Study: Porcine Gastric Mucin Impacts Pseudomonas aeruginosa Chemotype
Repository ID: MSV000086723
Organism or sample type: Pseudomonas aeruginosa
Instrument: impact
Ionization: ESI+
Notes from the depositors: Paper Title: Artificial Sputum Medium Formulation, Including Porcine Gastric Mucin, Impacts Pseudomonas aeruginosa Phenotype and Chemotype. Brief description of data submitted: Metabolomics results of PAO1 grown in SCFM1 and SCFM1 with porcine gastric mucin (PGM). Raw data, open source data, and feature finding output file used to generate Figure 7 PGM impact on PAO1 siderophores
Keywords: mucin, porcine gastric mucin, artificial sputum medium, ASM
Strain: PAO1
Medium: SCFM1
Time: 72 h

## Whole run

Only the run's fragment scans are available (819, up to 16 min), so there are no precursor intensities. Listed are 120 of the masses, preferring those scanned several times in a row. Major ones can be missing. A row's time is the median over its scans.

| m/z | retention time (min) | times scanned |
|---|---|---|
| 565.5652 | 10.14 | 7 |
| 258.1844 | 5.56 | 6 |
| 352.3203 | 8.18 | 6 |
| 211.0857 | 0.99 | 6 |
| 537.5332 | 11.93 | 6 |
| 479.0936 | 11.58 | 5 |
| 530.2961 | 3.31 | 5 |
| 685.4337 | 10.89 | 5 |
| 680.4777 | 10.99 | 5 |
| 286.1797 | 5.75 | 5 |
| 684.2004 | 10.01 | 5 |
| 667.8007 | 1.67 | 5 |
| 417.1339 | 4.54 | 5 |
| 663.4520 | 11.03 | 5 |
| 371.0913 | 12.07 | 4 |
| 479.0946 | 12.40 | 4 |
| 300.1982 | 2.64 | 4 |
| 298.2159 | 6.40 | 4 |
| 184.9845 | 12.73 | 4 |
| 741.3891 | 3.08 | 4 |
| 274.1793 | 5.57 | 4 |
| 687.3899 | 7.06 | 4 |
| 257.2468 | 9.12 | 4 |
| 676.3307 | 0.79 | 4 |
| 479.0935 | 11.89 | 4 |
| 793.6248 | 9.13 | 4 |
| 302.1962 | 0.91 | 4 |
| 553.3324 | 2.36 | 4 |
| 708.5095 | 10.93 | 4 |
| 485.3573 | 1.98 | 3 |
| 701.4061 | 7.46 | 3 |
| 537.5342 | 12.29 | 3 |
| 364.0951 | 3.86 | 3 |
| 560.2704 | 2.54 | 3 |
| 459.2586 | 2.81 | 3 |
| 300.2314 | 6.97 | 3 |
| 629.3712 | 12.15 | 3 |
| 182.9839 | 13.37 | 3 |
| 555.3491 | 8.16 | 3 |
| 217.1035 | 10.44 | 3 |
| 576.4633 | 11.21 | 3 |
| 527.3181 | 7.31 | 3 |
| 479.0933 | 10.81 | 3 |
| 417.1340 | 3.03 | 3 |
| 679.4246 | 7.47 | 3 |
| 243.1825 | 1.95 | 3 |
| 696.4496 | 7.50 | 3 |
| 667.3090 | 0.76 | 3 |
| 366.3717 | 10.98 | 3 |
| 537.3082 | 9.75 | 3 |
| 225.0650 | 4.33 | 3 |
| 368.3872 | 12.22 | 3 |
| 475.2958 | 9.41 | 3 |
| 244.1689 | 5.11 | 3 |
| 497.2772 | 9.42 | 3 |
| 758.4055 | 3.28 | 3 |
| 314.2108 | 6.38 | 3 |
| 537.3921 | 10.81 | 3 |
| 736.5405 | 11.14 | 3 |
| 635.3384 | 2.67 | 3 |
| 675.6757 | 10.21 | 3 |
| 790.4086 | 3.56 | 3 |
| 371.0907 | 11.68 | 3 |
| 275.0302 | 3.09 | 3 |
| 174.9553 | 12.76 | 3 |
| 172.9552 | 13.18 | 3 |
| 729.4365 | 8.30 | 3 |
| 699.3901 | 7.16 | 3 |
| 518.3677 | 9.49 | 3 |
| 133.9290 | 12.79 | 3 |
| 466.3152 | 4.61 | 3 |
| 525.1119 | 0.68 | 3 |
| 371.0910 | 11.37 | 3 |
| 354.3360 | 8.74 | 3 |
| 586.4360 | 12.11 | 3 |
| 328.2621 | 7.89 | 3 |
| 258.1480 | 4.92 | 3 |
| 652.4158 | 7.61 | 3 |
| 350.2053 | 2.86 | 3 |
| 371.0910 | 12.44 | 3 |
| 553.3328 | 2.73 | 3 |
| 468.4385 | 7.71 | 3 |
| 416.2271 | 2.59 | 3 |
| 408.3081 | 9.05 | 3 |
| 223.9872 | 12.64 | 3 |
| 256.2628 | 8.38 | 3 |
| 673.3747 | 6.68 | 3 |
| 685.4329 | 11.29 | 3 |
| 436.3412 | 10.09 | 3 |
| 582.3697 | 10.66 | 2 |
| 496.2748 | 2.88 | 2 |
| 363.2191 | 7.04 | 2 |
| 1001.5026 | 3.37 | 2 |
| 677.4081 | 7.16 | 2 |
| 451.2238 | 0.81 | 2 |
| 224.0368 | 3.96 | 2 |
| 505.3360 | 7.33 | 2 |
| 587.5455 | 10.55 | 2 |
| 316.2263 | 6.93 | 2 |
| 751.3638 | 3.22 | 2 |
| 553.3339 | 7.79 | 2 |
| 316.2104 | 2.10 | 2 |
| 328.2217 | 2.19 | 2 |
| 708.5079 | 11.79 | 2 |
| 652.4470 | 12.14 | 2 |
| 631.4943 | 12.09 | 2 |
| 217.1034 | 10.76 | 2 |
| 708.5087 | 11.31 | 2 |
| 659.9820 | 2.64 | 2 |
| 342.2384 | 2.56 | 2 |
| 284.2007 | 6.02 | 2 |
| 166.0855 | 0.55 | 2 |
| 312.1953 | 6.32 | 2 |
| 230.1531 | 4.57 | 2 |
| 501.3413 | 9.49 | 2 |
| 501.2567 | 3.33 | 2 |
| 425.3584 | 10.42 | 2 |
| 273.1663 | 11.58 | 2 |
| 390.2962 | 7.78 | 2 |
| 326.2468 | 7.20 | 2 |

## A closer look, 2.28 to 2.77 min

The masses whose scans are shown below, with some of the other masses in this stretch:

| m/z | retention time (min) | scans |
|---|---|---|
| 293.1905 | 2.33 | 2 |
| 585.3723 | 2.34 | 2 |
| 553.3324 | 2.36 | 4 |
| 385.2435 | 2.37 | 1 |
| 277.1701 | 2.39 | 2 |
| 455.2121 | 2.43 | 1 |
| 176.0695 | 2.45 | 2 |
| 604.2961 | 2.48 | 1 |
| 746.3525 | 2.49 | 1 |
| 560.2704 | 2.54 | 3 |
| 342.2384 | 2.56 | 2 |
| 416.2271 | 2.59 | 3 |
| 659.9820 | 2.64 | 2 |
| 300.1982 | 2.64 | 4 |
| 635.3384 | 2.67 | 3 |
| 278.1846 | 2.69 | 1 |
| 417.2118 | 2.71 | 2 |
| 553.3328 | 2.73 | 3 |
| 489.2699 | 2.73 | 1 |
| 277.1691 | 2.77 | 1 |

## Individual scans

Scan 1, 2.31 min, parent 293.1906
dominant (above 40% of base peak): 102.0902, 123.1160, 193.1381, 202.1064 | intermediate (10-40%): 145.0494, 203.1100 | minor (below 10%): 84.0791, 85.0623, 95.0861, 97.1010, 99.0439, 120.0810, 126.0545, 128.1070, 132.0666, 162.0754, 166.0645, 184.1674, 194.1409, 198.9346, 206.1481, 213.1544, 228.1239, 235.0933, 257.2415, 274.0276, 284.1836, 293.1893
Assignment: Low-mass fragments fit 128.1070 C7H14NO+, 123.1160 C9H15+. No formula scored well. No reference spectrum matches.

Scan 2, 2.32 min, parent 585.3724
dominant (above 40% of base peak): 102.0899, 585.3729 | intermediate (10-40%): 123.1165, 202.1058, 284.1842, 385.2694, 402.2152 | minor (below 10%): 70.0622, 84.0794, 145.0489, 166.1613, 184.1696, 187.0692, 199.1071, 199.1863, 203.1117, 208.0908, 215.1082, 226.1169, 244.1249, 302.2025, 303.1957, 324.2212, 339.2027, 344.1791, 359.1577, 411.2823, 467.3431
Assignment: Best ion formula, uncertain: C30H53N2O9+. Estimated probability 0.69.
Possible structures for C30H52N2O9 [M+H]+ (probability): CC1(C)CC(OC(=O)CCC(=O)OC2CC(C)(C)N(CCOC(=O)CCC(=O)O)C(C)(C)C2)CC(C)(C)N1CCO (in silico) 10% | something else 90%
Fragment ions: 123.1165 = C9H15+ | 145.0489 = C6H9O4+ | 184.1696 = C11H22NO+ | 199.1071 = C9H15N2O3+ | 202.1058 = C9H16NO4+ | 244.1249 = C19H16+• | 284.1842 = C15H26NO4+ | 303.1957 = C19H27O3+ | 359.1577 = C16H25NO8+• | 385.2694 = C20H37N2O5+ | 411.2823 = C22H39N2O5+ loss of C8H14O4 | 585.3729 = C30H53N2O9+ precursor

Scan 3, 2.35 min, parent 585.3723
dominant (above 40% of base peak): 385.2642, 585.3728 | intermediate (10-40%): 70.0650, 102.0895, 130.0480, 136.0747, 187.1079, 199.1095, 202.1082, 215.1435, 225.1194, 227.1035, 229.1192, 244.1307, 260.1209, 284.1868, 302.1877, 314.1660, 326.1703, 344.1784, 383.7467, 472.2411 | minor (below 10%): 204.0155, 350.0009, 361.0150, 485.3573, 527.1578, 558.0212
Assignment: Best ion formula, uncertain: C30H53N2O9+. A better scan would help confirm this.

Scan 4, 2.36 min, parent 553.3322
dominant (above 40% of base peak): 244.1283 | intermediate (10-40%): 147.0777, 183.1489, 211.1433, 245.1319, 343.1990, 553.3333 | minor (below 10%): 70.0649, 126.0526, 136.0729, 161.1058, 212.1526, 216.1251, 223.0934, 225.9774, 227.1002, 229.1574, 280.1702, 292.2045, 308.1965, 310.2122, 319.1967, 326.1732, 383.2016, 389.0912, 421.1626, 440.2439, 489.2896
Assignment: [M+H]+ of C26H44N6O7; a weak lead is CC(C)CC(N)C(=O)N1CCCC1C(=O)NC(C(=O)N1CCCC1C(=O)NC(CCC(N)=O)C(=O)O)C(C)C or something close to it. Estimated probability 0.51.
Fragment ions: 147.0777 = C8H9N3+• | 183.1489 = C10H19N2O+ | 211.1433 = C11H19N2O2+ | 244.1283 = C10H18N3O4+ | 310.2122 = C16H28N3O3+ | 553.3333 = C26H45N6O7+ precursor

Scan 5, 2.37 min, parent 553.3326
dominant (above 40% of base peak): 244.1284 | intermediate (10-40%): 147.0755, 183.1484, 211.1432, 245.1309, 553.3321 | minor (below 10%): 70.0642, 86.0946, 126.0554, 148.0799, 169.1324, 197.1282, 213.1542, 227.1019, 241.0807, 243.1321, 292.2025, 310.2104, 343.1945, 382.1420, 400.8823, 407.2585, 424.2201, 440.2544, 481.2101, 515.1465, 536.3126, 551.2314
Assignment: [M+H]+ of C26H44N6O7; a weak lead is CC(C)CC(N)C(=O)N1CCCC1C(=O)NC(C(=O)N1CCCC1C(=O)NC(CCC(N)=O)C(=O)O)C(C)C or something close to it. Estimated probability 0.53.
Fragment ions: 70.0642 = C4H8N+ | 147.0755 = C5H11N2O3+ | 169.1324 = C9H17N2O+ | 183.1484 = C10H19N2O+ | 197.1282 = C10H17N2O2+ | 211.1432 = C11H19N2O2+ | 227.1019 = C10H15N2O4+ | 244.1284 = C10H18N3O4+ | 343.1945 = C15H27N4O5+ | 553.3321 = C26H45N6O7+ precursor

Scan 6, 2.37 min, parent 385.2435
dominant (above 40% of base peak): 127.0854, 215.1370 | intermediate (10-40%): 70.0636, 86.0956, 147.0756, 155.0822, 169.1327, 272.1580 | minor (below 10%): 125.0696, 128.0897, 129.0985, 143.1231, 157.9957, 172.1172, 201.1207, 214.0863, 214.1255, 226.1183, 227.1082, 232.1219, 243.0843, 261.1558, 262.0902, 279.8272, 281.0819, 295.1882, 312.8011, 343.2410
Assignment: Best ion formula, uncertain: C18H33N4O5+. The call may need more than this one scan.

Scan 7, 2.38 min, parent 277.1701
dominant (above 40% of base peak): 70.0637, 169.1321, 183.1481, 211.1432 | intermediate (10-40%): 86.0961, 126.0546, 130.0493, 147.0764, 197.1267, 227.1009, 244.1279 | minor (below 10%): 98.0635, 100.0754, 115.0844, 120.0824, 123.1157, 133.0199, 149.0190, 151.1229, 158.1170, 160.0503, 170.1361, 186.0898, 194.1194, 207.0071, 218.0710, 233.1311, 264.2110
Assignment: Low-mass fragments fit 158.1170 C8H16NO2+, 123.1157 C9H15+, 100.0754 C5H10NO+, 86.0961 C5H12N+. Often a marker: 86.0961 (leucine or isoleucine immonium); isomers are possible. No formula scored well. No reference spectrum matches.

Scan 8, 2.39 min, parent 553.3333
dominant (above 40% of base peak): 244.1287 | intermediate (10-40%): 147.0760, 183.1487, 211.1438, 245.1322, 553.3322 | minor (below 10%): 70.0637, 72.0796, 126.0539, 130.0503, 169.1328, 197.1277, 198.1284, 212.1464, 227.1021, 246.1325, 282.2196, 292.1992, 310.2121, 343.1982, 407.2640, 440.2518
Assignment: [M+H]+ of C26H44N6O7; a weak lead is CC(C)CC(N)C(=O)N1CCCC1C(=O)NC(C(=O)N1CCCC1C(=O)NC(CCC(N)=O)C(=O)O)C(C)C or something close to it. Estimated probability 0.54.
Fragment ions: 147.0760 = C5H11N2O3+ | 183.1487 = C10H19N2O+ | 211.1438 = C11H19N2O2+ | 244.1287 = C10H18N3O4+ | 553.3322 = C26H45N6O7+ precursor

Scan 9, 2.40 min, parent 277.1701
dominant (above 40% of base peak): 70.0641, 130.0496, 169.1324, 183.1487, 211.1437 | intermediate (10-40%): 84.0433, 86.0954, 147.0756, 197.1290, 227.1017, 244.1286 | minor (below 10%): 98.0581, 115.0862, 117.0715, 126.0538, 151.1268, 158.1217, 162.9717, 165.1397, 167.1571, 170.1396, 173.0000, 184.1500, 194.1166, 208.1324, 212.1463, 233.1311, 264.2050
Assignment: Low-mass fragments fit 86.0954 C5H12N+, 84.0433 C4H6NO+, 70.0641 C4H8N+. Often a marker: 86.0954 (leucine or isoleucine immonium), 84.0433 (glutamate or glutamine fragment), 70.0641 (proline immonium); isomers are possible. No formula scored well. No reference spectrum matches.

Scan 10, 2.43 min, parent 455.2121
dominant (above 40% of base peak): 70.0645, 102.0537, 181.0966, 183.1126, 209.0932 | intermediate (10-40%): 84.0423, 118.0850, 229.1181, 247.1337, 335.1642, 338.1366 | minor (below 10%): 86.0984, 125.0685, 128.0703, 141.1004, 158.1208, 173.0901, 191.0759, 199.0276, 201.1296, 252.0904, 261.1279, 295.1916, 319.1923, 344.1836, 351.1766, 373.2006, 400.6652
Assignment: Ion C20H31N4O8+, likely [M+H]+ of C20H30N4O8; structure open. Estimated probability 0.82.
Possible structures for C20H32N4O9 [M+H-H2O]+ (probability): CC(C)C(NC(=O)C(CCC(=O)O)NC(=O)C1CCCN1C(=O)C(N)CCC(=O)O)C(=O)O (in silico) 10% | something else 90%
Fragment ions: 70.0645 = C4H8N+ | 102.0537 = C4H8NO2+ | 118.0850 = C5H12NO2+ | 128.0703 = C6H10NO2+ | 181.0966 = C9H13N2O2+ | 183.1126 = C9H15N2O2+ | 191.0759 = C5H11N4O4+ | 209.0932 = C13H11N3+• | 229.1181 = C10H17N2O4+ | 247.1337 = C18H17N+• | 295.1916 = C18H23N4+ | 338.1366 = C18H18N4O3+• | 351.1766 = C14H27N2O8+ loss of C6H4N2

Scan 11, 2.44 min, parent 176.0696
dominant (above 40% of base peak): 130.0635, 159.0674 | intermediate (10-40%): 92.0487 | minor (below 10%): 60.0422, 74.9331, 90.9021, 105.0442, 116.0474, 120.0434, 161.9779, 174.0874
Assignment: Best ion formula, uncertain: C10H10NO2+. The call may need more than this one scan. Estimated probability 0.78.
Possible structures for C10H9NO2 [M+H]+ (probability): Cc1cc(O)c2ccccc2[n+]1[O-] (in silico) 12% | something else 88%
Fragment ions: 92.0487 = C6H6N+ loss of C4H4O2 | 120.0434 = C7H6NO+ loss of C3H4O | 159.0674 = C10H9NO+•

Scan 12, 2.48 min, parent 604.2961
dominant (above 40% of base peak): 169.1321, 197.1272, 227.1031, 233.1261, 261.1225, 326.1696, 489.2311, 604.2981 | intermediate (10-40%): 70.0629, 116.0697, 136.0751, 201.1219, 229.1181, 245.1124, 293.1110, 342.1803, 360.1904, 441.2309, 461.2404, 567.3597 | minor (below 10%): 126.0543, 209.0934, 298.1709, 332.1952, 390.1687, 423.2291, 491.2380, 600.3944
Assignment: [M+H]+ of C29H41N5O9; probably beta-casochemotide-1, CC(C)C(NC(=O)C1CCCN1C(=O)C(N)Cc1ccc(O)cc1)C(=O)NC(CCC(=O)O)C(=O)N1CCCC1C(=O)O or a near isomer. Estimated probability 0.77. Class: Polypeptides.
Fragment ions: 116.0697 = C5H10NO2+ | 126.0543 = C6H8NO2+ | 136.0751 = C8H10NO+ | 169.1321 = C9H17N2O+ | 197.1272 = C10H17N2O2+ | 201.1219 = C9H17N2O3+ | 229.1181 = C10H17N2O4+ | 233.1261 = C11H15N5O+• | 245.1124 = C10H17N2O5+ | 261.1225 = C14H17N2O3+ | 298.1709 = C9H24N5O6+ | 326.1696 = C15H24N3O5+ | 332.1952 = C18H26N3O3+ | 342.1803 = C19H24N3O3+ | 360.1904 = C19H26N3O4+ | 441.2309 = C20H33N4O7+ loss of C9H9NO2 | 489.2311 = C24H33N4O7+ loss of C5H9NO2 | 604.2981 = C29H42N5O9+ precursor

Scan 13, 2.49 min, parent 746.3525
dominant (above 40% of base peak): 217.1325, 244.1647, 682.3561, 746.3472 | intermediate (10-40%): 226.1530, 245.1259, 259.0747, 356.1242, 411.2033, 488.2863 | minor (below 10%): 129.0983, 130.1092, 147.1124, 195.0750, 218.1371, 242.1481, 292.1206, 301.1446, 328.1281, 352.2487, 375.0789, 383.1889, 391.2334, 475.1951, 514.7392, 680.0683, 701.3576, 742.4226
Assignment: Ion C35H52N7O9S+, likely [M+H]+ of C35H51N7O9S; structure open. Estimated probability 0.79. Class: Polypeptides. A better scan would help confirm this.
Possible structures for C35H51N7O9S [M+H]+ (probability): CS(=O)CCC(NC(=O)C1CCC(=O)N1)C(=O)N1CCCC1C(=O)NC(Cc1ccccc1)C(=O)N1CCCC1C(=O)NC(CCCCN)C(=O)O (in silico) 14% | something else 86%
Fragment ions: 147.1124 = C6H15N2O2+ | 195.0750 = C9H11N2O3+ | 217.1325 = C13H17N2O+ | 242.1481 = C11H20N3O3+ | 244.1647 = C11H22N3O3+ | 391.2334 = C20H31N4O4+ | 701.3576 = C34H51N7O7S+• | 746.3472 = C35H52N7O9S+ precursor

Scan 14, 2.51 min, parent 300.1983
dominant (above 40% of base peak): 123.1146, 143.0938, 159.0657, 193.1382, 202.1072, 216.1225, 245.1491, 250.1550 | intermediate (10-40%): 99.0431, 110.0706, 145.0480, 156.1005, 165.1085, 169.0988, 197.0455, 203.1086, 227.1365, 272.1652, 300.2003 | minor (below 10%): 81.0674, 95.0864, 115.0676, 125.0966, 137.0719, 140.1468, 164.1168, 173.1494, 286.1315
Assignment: No formula scored well. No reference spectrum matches.

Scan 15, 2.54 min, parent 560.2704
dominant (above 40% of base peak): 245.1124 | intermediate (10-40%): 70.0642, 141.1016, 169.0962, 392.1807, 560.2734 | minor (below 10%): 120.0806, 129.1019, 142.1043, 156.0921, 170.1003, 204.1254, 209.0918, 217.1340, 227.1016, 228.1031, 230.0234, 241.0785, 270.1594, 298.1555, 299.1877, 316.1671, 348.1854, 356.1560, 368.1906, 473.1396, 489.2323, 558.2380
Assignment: [M+H]+ of C27H37N5O8; probably CC(N)C(=O)N1CCCC1C(=O)NC(Cc1ccccc1)C(=O)N1CCCC1C(=O)NC(CCC(=O)O)C(=O)O or a near isomer. Estimated probability 0.75. Class: Polypeptides.
Fragment ions: 70.0642 = C4H8N+ | 120.0806 = C8H10N+ | 141.1016 = C7H13N2O+ | 169.0962 = C8H13N2O2+ | 245.1124 = C10H17N2O5+ | 392.1807 = C19H26N3O6+ loss of C8H12N2O2 | 489.2323 = C24H33N4O7+ loss of C3H5NO | 560.2734 = C27H38N5O8+ precursor

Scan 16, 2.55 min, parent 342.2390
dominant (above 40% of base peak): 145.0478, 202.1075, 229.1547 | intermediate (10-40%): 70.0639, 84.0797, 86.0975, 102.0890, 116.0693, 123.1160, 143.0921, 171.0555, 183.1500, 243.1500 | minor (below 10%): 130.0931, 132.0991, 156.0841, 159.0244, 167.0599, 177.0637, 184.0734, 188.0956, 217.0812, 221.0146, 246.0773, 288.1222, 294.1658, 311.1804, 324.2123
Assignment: Best ion formula, uncertain: C17H32N3O4+. Estimated probability 0.58.
Possible structures for C17H31N3O4 [M+H]+ (probability): diprotin A, CCC(C)C(N)C(=O)N1CCCC1C(=O)NC(C(=O)O)C(C)CC 29% | something else 71%
Fragment ions: 70.0639 = C4H8N+ | 84.0797 = C5H10N+ | 116.0693 = C5H10NO2+ | 123.1160 = C9H15+ | 167.0599 = C11H7N2+ | 171.0555 = C10H7N2O+ | 202.1075 = C9H16NO4+ loss of C8H16N2 | 229.1547 = C11H21N2O3+ loss of C6H11NO

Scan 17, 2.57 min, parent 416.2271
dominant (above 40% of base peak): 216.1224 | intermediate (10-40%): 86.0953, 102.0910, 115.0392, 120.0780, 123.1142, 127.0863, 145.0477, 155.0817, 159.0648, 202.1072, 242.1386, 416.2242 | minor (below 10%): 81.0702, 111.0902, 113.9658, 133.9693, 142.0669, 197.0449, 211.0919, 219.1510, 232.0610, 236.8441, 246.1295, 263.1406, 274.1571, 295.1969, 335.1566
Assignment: Ion C20H34NO8+, likely [M+H]+ of C20H33NO8; structure open. A better scan would help confirm this. Estimated probability 0.92.
Possible structures for C20H33NO8 [M+H]+ (probability): COC(=O)CCC(=O)OCCN1C(C)(C)CC(OC(=O)CCC(=O)O)CC1(C)C (in silico) 16% | something else 84%
Fragment ions: 81.0702 = C6H9+ | 86.0953 = C5H12N+ | 102.0910 = C5H12NO+ | 115.0392 = C5H7O3+ | 159.0648 = C7H11O4+ | 202.1072 = C9H16NO4+ | 216.1224 = C10H18NO4+ | 242.1386 = C12H20NO4+ loss of C8H14O4 | 416.2242 = C20H34NO8+ precursor

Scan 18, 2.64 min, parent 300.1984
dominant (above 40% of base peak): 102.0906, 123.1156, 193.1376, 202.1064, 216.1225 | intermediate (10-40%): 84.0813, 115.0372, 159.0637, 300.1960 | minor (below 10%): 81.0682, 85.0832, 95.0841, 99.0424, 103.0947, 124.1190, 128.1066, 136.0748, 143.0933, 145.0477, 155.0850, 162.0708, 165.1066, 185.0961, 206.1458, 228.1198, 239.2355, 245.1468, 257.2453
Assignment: Reads as magnesium adduct ion (MgC12H31NO4Na+). Estimated probability 0.56.

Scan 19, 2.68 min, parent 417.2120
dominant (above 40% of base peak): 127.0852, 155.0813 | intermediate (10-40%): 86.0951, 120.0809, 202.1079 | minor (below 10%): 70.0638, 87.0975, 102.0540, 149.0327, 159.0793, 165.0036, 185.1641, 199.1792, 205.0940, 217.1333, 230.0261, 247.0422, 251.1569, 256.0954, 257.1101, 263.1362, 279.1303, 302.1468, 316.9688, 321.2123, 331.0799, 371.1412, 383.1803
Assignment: Ion C21H29N4O5+, likely [M+H]+ of C21H28N4O5; structure open. A better scan would help confirm this. Estimated probability 0.74.
Fragment ions: 86.0951 = C5H12N+ | 102.0540 = C4H8NO2+ | 120.0809 = C8H10N+ | 127.0852 = C6H11N2O+ | 155.0813 = C7H11N2O2+ | 217.1333 = C13H17N2O+

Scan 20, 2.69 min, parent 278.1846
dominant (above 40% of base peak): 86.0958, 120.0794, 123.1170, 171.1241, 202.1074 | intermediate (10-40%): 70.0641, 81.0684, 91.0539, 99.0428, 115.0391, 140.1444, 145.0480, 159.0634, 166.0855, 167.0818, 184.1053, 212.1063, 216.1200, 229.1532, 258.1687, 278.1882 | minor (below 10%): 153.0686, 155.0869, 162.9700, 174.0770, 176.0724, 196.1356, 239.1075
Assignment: Low-mass fragments fit 123.1170 C9H15+, 91.0539 C7H7+, 86.0958 C5H12N+, 70.0641 C4H8N+. Often a marker: 86.0958 (leucine or isoleucine immonium), 70.0641 (proline immonium); isomers are possible. No formula scored well. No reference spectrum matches.

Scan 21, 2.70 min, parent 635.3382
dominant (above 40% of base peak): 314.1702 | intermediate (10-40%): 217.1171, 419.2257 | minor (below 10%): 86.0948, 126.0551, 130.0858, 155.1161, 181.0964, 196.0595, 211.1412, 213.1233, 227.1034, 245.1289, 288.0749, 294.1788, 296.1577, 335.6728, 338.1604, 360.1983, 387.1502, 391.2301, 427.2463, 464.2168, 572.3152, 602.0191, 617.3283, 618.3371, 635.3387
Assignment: Ion C30H47N6O9+, likely [M+H]+ of C30H46N6O9; structure open. Estimated probability 0.89.
Possible structures for C30H46N6O9 [M+H]+ (probability): CC(C)CC(NC(=O)C1CCCN1C(=O)C1CCC(=O)N1)C(=O)N1CCCC1C(=O)N1CCCC1C(=O)NC(C(=O)O)C(C)O (in silico) 13% | CCC(C)C(NC(=O)C1CCCN1C(=O)C1CCC(=O)N1)C(=O)N1CCCC1C(=O)N1CCCC1C(=O)NC(C(=O)O)C(C)O (in silico) 3% | something else 84%
Fragment ions: 126.0551 = C6H8NO2+ | 181.0964 = C9H13N2O2+ | 196.0595 = C9H10NO4+ | 217.1171 = C9H17N2O4+ | 227.1034 = C11H11N6+ | 314.1702 = C14H24N3O5+ | 617.3283 = C30H45N6O8+ loss of H2O | 635.3387 = C30H47N6O9+ precursor

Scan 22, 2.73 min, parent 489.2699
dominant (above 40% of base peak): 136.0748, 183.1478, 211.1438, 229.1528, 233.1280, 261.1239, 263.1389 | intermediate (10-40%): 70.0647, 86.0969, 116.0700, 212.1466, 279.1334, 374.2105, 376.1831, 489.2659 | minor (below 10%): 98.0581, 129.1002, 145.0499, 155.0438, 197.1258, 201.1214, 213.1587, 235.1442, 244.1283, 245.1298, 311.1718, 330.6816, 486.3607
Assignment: [M+H]+ of C25H36N4O6; a weak lead is CC(C)CC(N)C(=O)N1CCCC1C(=O)NC(Cc1ccc(O)cc1)C(=O)N1CCCC1C(=O)O or something close to it. Estimated probability 0.52. Class: Polypeptides.
Possible structures for C25H36N4O6 [M+H]+ (probability): CC(C)CC(N)C(=O)N1CCCC1C(=O)NC(Cc1ccc(O)cc1)C(=O)N1CCCC1C(=O)O 34% | CCC(C)C(N)C(=O)N1CCCC1C(=O)NC(Cc1ccc(O)cc1)C(=O)N1CCCC1C(=O)O (in silico) 6% | something else 60%
Fragment ions: 70.0647 = C4H8N+ | 86.0969 = C5H12N+ | 116.0700 = C5H10NO2+ | 136.0748 = C8H10NO+ | 155.0438 = C6H7N2O3+ | 183.1478 = C10H19N2O+ | 211.1438 = C11H19N2O2+ | 213.1587 = C11H21N2O2+ | 229.1528 = C11H21N2O3+ | 233.1280 = C13H17N2O2+ | 235.1442 = C13H19N2O2+ | 244.1283 = C10H18N3O4+ | 261.1239 = C17H15N3+• | 263.1389 = C14H19N2O3+ | 279.1334 = C14H19N2O4+ | 374.2105 = C23H26N4O+• | 489.2659 = C25H37N4O6+ precursor

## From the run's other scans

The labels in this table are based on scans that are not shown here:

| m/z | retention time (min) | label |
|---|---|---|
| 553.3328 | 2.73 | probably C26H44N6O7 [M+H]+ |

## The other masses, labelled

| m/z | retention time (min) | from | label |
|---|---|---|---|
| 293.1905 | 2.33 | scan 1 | not assigned |
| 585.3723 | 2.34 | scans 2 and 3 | tentatively C30H53N2O9+ |
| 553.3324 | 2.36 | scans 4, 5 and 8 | tentatively CC(C)CC(N)C(=O)N1CCCC1C(=O)NC(C(=O)N1CCCC1C(=O)NC(CCC(N)=O)C(=O)O)C(C)C or an isomer, C26H44N6O7 [M+H]+ |
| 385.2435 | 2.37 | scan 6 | tentatively C18H33N4O5+ |
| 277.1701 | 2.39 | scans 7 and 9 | not assigned |
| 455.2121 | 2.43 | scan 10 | probably C20H30N4O8 [M+H]+ |
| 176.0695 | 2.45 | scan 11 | tentatively C10H10NO2+ |
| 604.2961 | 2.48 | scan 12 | likely beta-casochemotide-1 or an isomer, C29H41N5O9 [M+H]+ |
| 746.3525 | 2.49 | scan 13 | probably C35H51N7O9S [M+H]+ |
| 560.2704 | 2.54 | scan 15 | likely CC(N)C(=O)N1CCCC1C(=O)NC(Cc1ccccc1)C(=O)N1CCCC1C(=O)NC(CCC(=O)O)C(=O)O or an isomer, C27H37N5O8 [M+H]+ |
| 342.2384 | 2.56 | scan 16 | tentatively C17H32N3O4+ |
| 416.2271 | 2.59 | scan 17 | probably C20H33NO8 [M+H]+ |
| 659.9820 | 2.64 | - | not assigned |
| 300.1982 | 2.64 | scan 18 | probably a magnesium adduct ion |
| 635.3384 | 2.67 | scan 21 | probably C30H46N6O9 [M+H]+ |
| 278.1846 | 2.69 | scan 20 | not assigned |
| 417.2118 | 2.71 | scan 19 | probably C21H28N4O5 [M+H]+ |
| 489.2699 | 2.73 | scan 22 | tentatively CC(C)CC(N)C(=O)N1CCCC1C(=O)NC(Cc1ccc(O)cc1)C(=O)N1CCCC1C(=O)O or an isomer, C25H36N4O6 [M+H]+ |
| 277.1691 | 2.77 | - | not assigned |